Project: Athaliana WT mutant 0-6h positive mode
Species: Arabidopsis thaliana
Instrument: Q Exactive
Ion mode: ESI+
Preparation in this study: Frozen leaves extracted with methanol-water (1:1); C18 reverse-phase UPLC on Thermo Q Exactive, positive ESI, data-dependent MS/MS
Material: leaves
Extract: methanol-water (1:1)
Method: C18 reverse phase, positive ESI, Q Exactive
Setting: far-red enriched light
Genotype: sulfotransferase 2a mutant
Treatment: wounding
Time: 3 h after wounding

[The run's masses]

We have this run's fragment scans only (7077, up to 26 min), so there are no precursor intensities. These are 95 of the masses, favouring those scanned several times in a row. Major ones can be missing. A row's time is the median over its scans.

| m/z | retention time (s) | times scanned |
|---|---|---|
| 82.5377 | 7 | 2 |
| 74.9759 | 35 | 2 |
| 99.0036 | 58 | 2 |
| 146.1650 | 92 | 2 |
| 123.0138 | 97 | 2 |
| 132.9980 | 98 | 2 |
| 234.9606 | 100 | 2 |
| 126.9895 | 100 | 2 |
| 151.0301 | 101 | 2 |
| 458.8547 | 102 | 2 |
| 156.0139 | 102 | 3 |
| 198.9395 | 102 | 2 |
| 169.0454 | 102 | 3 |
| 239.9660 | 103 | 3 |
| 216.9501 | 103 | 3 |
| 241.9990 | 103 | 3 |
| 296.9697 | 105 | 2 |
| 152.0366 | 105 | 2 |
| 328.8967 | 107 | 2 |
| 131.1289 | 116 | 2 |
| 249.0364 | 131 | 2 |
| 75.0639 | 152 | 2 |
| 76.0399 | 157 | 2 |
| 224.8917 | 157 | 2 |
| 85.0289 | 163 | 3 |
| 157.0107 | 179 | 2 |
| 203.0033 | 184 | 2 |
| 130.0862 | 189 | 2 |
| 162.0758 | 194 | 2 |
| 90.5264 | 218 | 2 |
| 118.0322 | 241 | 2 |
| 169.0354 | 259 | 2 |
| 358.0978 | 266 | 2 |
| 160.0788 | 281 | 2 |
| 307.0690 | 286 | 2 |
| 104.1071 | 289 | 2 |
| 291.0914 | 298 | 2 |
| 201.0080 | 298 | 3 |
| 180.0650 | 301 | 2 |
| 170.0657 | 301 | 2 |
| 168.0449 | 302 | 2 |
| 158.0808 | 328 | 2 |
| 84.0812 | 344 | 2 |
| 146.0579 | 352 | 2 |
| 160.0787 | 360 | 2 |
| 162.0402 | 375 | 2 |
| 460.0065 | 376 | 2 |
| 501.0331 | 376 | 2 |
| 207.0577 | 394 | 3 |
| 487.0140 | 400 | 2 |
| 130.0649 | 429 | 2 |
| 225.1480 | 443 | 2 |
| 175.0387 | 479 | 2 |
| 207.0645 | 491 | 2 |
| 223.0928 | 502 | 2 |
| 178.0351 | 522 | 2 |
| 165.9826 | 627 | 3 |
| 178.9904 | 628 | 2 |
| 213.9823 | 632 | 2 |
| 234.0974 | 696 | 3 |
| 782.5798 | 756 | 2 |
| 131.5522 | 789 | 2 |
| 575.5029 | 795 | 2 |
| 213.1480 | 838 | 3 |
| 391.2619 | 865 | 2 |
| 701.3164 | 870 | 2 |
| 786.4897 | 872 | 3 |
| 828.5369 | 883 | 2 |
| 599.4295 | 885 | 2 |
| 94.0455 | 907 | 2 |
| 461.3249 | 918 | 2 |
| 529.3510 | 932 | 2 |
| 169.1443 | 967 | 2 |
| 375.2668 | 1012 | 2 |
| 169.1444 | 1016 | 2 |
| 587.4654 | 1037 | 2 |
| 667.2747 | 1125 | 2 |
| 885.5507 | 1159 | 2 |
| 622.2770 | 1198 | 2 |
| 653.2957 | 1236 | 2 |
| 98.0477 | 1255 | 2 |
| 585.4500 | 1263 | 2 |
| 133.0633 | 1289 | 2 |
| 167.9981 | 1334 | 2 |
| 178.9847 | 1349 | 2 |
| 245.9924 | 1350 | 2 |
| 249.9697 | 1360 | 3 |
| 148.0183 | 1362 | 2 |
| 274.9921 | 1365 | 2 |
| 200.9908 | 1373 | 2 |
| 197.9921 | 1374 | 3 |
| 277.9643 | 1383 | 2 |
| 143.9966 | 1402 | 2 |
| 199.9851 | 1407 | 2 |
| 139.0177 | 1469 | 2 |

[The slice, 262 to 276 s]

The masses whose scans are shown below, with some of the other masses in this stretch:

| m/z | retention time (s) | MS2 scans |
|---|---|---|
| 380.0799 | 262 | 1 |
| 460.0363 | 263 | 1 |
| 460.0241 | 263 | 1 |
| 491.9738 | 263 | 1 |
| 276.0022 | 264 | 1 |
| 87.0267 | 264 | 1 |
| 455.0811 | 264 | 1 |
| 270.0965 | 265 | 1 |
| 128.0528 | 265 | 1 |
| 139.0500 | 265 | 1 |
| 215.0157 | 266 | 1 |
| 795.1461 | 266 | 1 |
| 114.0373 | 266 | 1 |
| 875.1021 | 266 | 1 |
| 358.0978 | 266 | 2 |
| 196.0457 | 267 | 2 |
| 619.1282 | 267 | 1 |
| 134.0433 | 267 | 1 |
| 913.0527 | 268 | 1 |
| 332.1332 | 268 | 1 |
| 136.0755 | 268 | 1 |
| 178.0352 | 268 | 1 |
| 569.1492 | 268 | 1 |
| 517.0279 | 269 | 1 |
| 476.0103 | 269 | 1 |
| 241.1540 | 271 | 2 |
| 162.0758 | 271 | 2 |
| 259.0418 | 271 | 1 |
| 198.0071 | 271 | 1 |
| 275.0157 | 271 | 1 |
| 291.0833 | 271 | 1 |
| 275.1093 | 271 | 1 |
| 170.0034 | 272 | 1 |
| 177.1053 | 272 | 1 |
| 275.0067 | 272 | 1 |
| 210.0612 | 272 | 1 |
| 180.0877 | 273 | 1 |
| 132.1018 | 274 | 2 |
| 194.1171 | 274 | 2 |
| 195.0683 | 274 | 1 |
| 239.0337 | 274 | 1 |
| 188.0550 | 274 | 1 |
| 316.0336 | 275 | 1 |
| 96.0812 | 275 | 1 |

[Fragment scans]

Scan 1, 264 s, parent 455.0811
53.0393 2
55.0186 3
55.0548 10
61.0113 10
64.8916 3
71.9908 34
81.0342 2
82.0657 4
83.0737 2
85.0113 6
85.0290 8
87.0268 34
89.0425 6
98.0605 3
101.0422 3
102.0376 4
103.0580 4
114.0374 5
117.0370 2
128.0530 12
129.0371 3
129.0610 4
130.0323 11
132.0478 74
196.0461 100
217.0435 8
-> [M+NH4]+ of Glucoraphanin (C12H23NO10S3); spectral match. CS(=O)CCCCC(=NOS(=O)(=O)O)SC1OC(CO)C(O)C(O)C1O.
Fragment ions:
- m/z 132.0478 C5H10NOS+
- m/z 130.0323 C5H8NOS+
- m/z 129.0371 C6H9OS+
- m/z 128.0530 C6H10NS+
- m/z 117.0370 C5H9OS+
- m/z 114.0374 C5H8NS+
- m/z 103.0580 C5H11S+
- m/z 102.0376 C4H8NS+
- m/z 101.0422 C5H9S+
- m/z 98.0605 C5H8NO+
- m/z 89.0425 C4H9S+
- m/z 87.0268 C4H7S+
- m/z 85.0290 C4H5O2+
- m/z 85.0113 C4H5S+
- m/z 82.0657 C5H8N+
- m/z 81.0342 C5H5O+
- m/z 71.9908 C2H2NS+
- m/z 61.0113 C2H5S+
- m/z 55.0548 C4H7+

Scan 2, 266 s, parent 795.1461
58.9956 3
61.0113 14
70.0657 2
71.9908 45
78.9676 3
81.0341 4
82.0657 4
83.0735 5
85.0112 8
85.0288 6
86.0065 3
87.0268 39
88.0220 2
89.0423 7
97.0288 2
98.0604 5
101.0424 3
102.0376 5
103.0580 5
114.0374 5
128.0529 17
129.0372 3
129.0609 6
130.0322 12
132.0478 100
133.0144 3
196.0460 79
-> Small ions: 98.0604 C5H8NO+, 85.0288 C4H5O2+. No confident formula. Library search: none.

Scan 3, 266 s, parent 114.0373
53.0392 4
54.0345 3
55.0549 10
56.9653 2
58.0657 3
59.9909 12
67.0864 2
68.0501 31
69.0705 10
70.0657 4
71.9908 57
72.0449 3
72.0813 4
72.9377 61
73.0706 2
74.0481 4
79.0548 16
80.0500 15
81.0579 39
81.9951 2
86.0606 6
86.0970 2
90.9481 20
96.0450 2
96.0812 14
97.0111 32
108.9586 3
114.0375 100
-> Ion C5H8NS+, likely [M+H]+ of C5H7NS; structure open.
Fragment ions:
- m/z 114.0375 C5H8NS+ (precursor)
- m/z 97.0111 C5H5S+ (NH3 lost)
- m/z 80.0500 C5H6N+ (H2S lost)
- m/z 71.9908 C2H2NS+ (C3H6 lost)
- m/z 70.0657 C4H8N+ (CS lost)
- m/z 68.0501 C4H6N+ (CH2S lost)
- m/z 59.9909 CH2NS+ (C4H6 lost)
- m/z 55.0549 C4H7+ (CHNS lost)
- m/z 54.0345 C3H4N+ (C2H4S lost)
- m/z 53.0392 C4H5+ (CH3NS lost)
Possible structures for C5H7NS [M+H]+ (probability):
- 3-Butenyl isothiocyanate, C=CCCN=C=S 33%
- 1-isothiocyanato-2-methylprop-1-ene, CC(C)=CN=C=S 12%
- none of these 55%

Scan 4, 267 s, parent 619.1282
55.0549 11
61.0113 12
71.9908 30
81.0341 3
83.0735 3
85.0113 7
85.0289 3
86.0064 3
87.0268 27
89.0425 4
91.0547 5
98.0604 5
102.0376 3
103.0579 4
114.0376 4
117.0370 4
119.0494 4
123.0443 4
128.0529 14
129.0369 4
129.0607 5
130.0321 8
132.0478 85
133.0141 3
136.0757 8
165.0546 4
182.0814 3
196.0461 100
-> Small ions: 98.0604 C5H8NO+, 55.0549 C4H7+. No confident formula. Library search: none.

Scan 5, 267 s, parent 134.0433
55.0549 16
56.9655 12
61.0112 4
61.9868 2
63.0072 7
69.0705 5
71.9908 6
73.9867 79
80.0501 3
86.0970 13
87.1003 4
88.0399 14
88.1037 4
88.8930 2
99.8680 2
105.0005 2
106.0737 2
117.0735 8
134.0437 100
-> No confident formula. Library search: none.

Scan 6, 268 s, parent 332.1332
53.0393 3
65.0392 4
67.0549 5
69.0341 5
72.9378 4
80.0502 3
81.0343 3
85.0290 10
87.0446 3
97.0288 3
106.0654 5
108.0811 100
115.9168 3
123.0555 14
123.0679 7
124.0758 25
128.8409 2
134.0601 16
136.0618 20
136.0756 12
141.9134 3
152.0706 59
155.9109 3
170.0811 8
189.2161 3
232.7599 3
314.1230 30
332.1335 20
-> Tentatively Pyridoxine + O-Hex, Cc1ncc(COC2OC(CO)C(O)C(O)C2O)c(CO)c1O or a related isomer (C14H21NO8, [M+H]+). Likely class: Pyridines and derivatives.
Fragment ions:
- m/z 332.1335 C14H22NO8+ (precursor)
- m/z 170.0811 C8H12NO3+
- m/z 152.0706 C8H10NO2+
- m/z 136.0756 C8H10NO+
- m/z 136.0618 C4H10NO4+
- m/z 134.0601 C8H8NO+
- m/z 124.0758 C7H10NO+
- m/z 108.0811 C7H10N+
- m/z 106.0654 C7H8N+
- m/z 85.0290 C4H5O2+
- m/z 69.0341 C4H5O+
- m/z 67.0549 C5H7+
Possible structures for C14H21NO8 [M+H]+ (probability):
- Pyridoxine + O-Hex, Cc1ncc(COC2OC(CO)C(O)C(O)C2O)c(CO)c1O 17%
- Cc1ncc(COCC2OC(O)C(O)C(O)C2O)c(CO)c1O 6%
- Cc1ncc(COC2(CO)OC(CO)C(O)C2O)c(CO)c1O 4%
- none of these 73%

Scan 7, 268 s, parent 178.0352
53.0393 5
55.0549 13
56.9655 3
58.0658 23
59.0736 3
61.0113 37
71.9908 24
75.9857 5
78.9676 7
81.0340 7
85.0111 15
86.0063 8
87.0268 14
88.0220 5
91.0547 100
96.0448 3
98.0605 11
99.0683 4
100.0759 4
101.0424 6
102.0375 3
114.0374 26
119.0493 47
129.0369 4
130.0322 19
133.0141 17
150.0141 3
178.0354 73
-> The ion is C6H12NOS2+. This scan alone may not settle the call.
Fragment ions:
- m/z 178.0354 C6H12NOS2+ (precursor)
- m/z 133.0141 C5H9S2+ (CH3NO lost)
- m/z 130.0322 C5H8NOS+ (CH4S lost)
- m/z 129.0369 C6H9OS+ (H3NS lost)
- m/z 114.0374 C5H8NS+ (CH4OS lost)
- m/z 101.0424 C5H9S+ (CH3NOS lost)
- m/z 98.0605 C5H8NO+ (CH4S2 lost)
- m/z 88.0220 C3H6NS+ (C3H6OS lost)
- m/z 87.0268 C4H7S+ (C2H5NOS lost)
- m/z 86.0063 C3H4NS+ (C3H8OS lost)
- m/z 85.0111 C4H5S+ (C2H7NOS lost)
- m/z 81.0340 C5H5O+
- m/z 78.9676 CH3S2+ (C5H9NO lost)
- m/z 75.9857 CH2NOS+
- m/z 71.9908 C2H2NS+
- m/z 61.0113 C2H5S+
- m/z 58.0658 C3H8N+
- m/z 55.0549 C4H7+
- m/z 53.0393 C4H5+
Possible structures for C6H11NOS2 [M+H]+ (probability):
- sulforaphane, C[S+]([O-])CCCCN=C=S 18%
- none of these 82%

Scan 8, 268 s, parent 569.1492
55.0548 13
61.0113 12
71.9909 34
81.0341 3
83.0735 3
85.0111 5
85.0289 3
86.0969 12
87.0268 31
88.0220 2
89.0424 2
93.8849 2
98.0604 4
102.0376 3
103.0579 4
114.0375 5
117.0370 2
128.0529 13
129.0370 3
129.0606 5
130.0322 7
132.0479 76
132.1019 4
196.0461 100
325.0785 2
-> Small ions: 86.0969 C5H12N+, 55.0548 C4H7+. No confident formula. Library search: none.

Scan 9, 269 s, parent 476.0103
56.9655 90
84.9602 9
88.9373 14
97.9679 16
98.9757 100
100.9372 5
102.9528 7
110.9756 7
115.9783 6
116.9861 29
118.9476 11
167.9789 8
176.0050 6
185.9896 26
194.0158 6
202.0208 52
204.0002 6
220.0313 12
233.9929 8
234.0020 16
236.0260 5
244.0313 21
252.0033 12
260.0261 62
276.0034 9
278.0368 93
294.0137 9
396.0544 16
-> Elutes with scan 1, and together they fit one molecule, C12H23NO10S3, as [M+NH4]+ there and [M+K]+ here. Tentatively Glucoraphanin, C[S+]([O-])CCCCC(=NOS(=O)(=O)O)SC1OC(CO)C(O)C(O)C1O or a related isomer (C12H23NO10S3, [M+K]+).
Fragment ions:
- m/z 396.0544 C12H23KNO7S2+ (SO3 lost)
- m/z 294.0137 C6H16NO6S3+
- m/z 278.0368 C6H16NO7S2+
- m/z 260.0261 C6H14NO6S2+
- m/z 252.0033 C3H10NO10S+
- m/z 233.9929 C3H8NO9S+
- m/z 110.9756 CH3O4S+
- m/z 98.9757 H3O4S+
Possible structures for C12H23NO10S3 [M+K]+ (probability):
- Glucoraphanin, C[S+]([O-])CCCCC(=NOS(=O)(=O)O)SC1OC(CO)C(O)C(O)C1O 14%
- none of these 86%

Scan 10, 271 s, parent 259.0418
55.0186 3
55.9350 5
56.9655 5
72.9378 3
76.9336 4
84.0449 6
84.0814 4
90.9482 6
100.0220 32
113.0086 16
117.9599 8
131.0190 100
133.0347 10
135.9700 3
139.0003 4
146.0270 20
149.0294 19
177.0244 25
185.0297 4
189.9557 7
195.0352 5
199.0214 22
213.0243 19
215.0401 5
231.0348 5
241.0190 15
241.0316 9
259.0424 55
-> Ion C8H12NaO8+, likely [M+Na]+ of C8H12O8; structure open.

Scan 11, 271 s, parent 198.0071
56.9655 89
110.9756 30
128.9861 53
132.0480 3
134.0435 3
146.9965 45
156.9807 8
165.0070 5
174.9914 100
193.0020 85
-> Likely calcium adduct ion: CaC6H8NO4+.

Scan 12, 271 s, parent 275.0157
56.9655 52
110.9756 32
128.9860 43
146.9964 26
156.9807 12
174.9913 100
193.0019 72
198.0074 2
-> Elutes with scan 10, and the two masses fit one molecule, C8H12O8, as [M+Na]+ there and [M+K]+ here. Without that clue: Likely calcium adduct ion: CaC4H13NO10+.

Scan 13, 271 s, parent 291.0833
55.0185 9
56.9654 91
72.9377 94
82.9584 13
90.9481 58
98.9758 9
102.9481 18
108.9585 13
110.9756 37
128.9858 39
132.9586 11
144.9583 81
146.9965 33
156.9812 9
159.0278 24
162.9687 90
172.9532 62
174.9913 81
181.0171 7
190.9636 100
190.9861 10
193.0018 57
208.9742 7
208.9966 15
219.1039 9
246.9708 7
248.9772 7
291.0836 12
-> Likely calcium adduct ion: CaC7H20N2O6Na+.

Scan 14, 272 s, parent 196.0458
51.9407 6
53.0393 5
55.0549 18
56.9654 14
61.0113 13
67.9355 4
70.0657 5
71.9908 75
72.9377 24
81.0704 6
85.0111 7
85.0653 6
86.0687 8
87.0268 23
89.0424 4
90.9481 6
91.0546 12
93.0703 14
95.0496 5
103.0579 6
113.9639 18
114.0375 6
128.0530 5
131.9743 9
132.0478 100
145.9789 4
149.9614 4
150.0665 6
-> Ion C6H14NO2S2+, likely [M+H]+ of C6H13NO2S2; structure open.
Fragment ions:
- m/z 132.0478 C5H10NOS+ (CH4OS lost)
- m/z 128.0530 C6H10NS+
- m/z 114.0375 C5H8NS+
- m/z 103.0579 C5H11S+ (CH3NO2S lost)
- m/z 95.0496 C6H7O+
- m/z 89.0424 C4H9S+
- m/z 87.0268 C4H7S+
- m/z 85.0653 C5H9O+
- m/z 85.0111 C4H5S+
- m/z 81.0704 C6H9+
- m/z 71.9908 C2H2NS+
- m/z 70.0657 C4H8N+
- m/z 61.0113 C2H5S+
- m/z 55.0549 C4H7+
- m/z 53.0393 C4H5+

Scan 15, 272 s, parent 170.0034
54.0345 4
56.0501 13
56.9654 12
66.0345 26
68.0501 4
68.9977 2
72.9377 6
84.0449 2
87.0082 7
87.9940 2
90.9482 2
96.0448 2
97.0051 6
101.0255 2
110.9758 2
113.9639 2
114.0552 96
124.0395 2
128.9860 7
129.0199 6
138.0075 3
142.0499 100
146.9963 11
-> Ion formula probably C5H9KNOS+. This ion alone may not settle the call. Some main peaks are unassigned, so the spectrum may be mixed.

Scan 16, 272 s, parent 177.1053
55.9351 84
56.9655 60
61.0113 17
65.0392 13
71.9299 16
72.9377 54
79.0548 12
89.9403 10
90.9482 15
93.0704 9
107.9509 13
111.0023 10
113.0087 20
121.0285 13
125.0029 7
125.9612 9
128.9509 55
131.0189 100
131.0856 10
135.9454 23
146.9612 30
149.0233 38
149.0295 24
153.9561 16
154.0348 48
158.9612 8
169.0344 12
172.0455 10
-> Ion formula probably C7H17N2OS+. This ion alone may not settle the call. Some main peaks are unassigned, so the spectrum may be mixed.

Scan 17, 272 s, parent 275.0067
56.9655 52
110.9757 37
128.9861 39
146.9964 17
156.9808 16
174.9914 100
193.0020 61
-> Likely metal adduct ion.

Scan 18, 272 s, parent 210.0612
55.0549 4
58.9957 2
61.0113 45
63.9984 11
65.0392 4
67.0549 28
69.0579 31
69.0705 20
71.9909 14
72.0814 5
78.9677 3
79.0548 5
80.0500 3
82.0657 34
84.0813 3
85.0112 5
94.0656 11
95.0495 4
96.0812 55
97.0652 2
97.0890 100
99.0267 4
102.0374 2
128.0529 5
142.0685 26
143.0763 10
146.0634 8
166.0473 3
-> Candidate ion formulas, none certain: C7H16NO2S2+ 0.81. Top candidate: [M+H]+ of C7H15NO2S2. Assuming C7H16NO2S2+: assigned product ions: 146.0634 C6H12NOS+, 142.0685 C7H12NS+, 128.0529 C6H10NS+, 99.0267 C5H7S+, 96.0812 C6H10N+, 94.0656 C6H8N+, 85.0112 C4H5S+, 82.0657 C5H8N+, 79.0548 C6H7+, 72.0814 C4H10N+, 71.9909 C2H2NS+, 69.0705 C5H9+, 67.0549 C5H7+, 61.0113 C2H5S+, 55.0549 C4H7+. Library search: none.

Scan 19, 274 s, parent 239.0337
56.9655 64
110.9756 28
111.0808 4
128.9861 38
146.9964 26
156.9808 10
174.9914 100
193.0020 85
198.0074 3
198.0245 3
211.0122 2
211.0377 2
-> Likely calcium adduct ion: CaC8H11N2O4+.

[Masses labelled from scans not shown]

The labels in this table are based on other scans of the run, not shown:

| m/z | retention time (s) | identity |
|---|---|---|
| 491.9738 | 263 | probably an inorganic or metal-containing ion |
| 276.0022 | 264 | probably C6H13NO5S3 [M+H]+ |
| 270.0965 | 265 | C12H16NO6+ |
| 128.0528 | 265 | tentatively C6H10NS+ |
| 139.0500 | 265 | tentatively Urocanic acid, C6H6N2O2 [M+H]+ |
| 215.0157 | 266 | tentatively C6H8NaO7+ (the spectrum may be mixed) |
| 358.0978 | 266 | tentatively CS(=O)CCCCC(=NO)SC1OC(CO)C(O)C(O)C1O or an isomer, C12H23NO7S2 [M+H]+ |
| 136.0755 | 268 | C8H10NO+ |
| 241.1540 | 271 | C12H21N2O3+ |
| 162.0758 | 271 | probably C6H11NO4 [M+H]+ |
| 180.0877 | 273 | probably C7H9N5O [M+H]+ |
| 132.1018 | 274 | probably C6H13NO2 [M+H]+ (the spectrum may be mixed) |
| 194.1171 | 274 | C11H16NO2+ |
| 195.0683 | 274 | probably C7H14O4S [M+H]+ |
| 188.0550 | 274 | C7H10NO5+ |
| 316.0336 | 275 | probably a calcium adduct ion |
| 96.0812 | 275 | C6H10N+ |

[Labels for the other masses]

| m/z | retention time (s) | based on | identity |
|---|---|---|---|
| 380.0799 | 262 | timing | probably [M+Na]+ of the molecule that gives 358.0978 (tentatively CS(=O)CCCCC(=NO)SC1OC(CO)C(O)C(O)C1O or an isomer) |
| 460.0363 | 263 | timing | probably [M+Na]+ of the molecule that gives 455.0811 (putatively Glucoraphanin) |
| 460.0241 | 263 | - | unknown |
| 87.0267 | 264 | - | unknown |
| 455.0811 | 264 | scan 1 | putatively Glucoraphanin, C12H23NO10S3 [M+NH4]+ |
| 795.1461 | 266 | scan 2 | unknown |
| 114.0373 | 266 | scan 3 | probably C5H7NS [M+H]+ |
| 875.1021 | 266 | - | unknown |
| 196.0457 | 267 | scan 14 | probably C6H13NO2S2 [M+H]+ |
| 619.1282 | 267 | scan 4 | unknown |
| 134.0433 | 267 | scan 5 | unknown |
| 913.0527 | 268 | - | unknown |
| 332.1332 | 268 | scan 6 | tentatively Pyridoxine + O-Hex or an isomer, C14H21NO8 [M+H]+ |
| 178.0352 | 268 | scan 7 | probably C6H12NOS2+ |
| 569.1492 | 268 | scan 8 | unknown |
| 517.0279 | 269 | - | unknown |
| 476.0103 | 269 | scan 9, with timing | probably [M+K]+ of the molecule that gives 455.0811 (putatively Glucoraphanin) |
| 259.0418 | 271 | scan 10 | probably C8H12O8 [M+Na]+ |
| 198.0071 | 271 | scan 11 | probably a calcium adduct ion |
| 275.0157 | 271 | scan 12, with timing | probably [M+K]+ of the molecule that gives 259.0418 (C8H12O8) |
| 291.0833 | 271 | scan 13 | probably a calcium adduct ion |
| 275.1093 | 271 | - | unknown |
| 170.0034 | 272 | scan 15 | tentatively C5H9KNOS+ (the spectrum may be mixed) |
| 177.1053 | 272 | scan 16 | tentatively C7H17N2OS+ (the spectrum may be mixed) |
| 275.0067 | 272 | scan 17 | probably a metal adduct ion |
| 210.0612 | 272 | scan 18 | unknown |
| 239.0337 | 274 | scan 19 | probably a calcium adduct ion |

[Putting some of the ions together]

- At 264 s, 3 masses probably come from one molecule, putatively Glucoraphanin (C12H23NO10S3): 455.0811 [M+NH4]+, 460.0363 [M+Na]+ and 476.0103 [M+K]+.
- At 266 s, 2 masses probably come from one molecule, tentatively CS(=O)CCCCC(=NO)SC1OC(CO)C(O)C(O)C1O or an isomer (C12H23NO7S2): 358.0978 [M+H]+ and 380.0799 [M+Na]+.
- At 271 s, 2 masses probably come from one molecule, C8H12O8: 259.0418 [M+Na]+ and 275.0157 [M+K]+.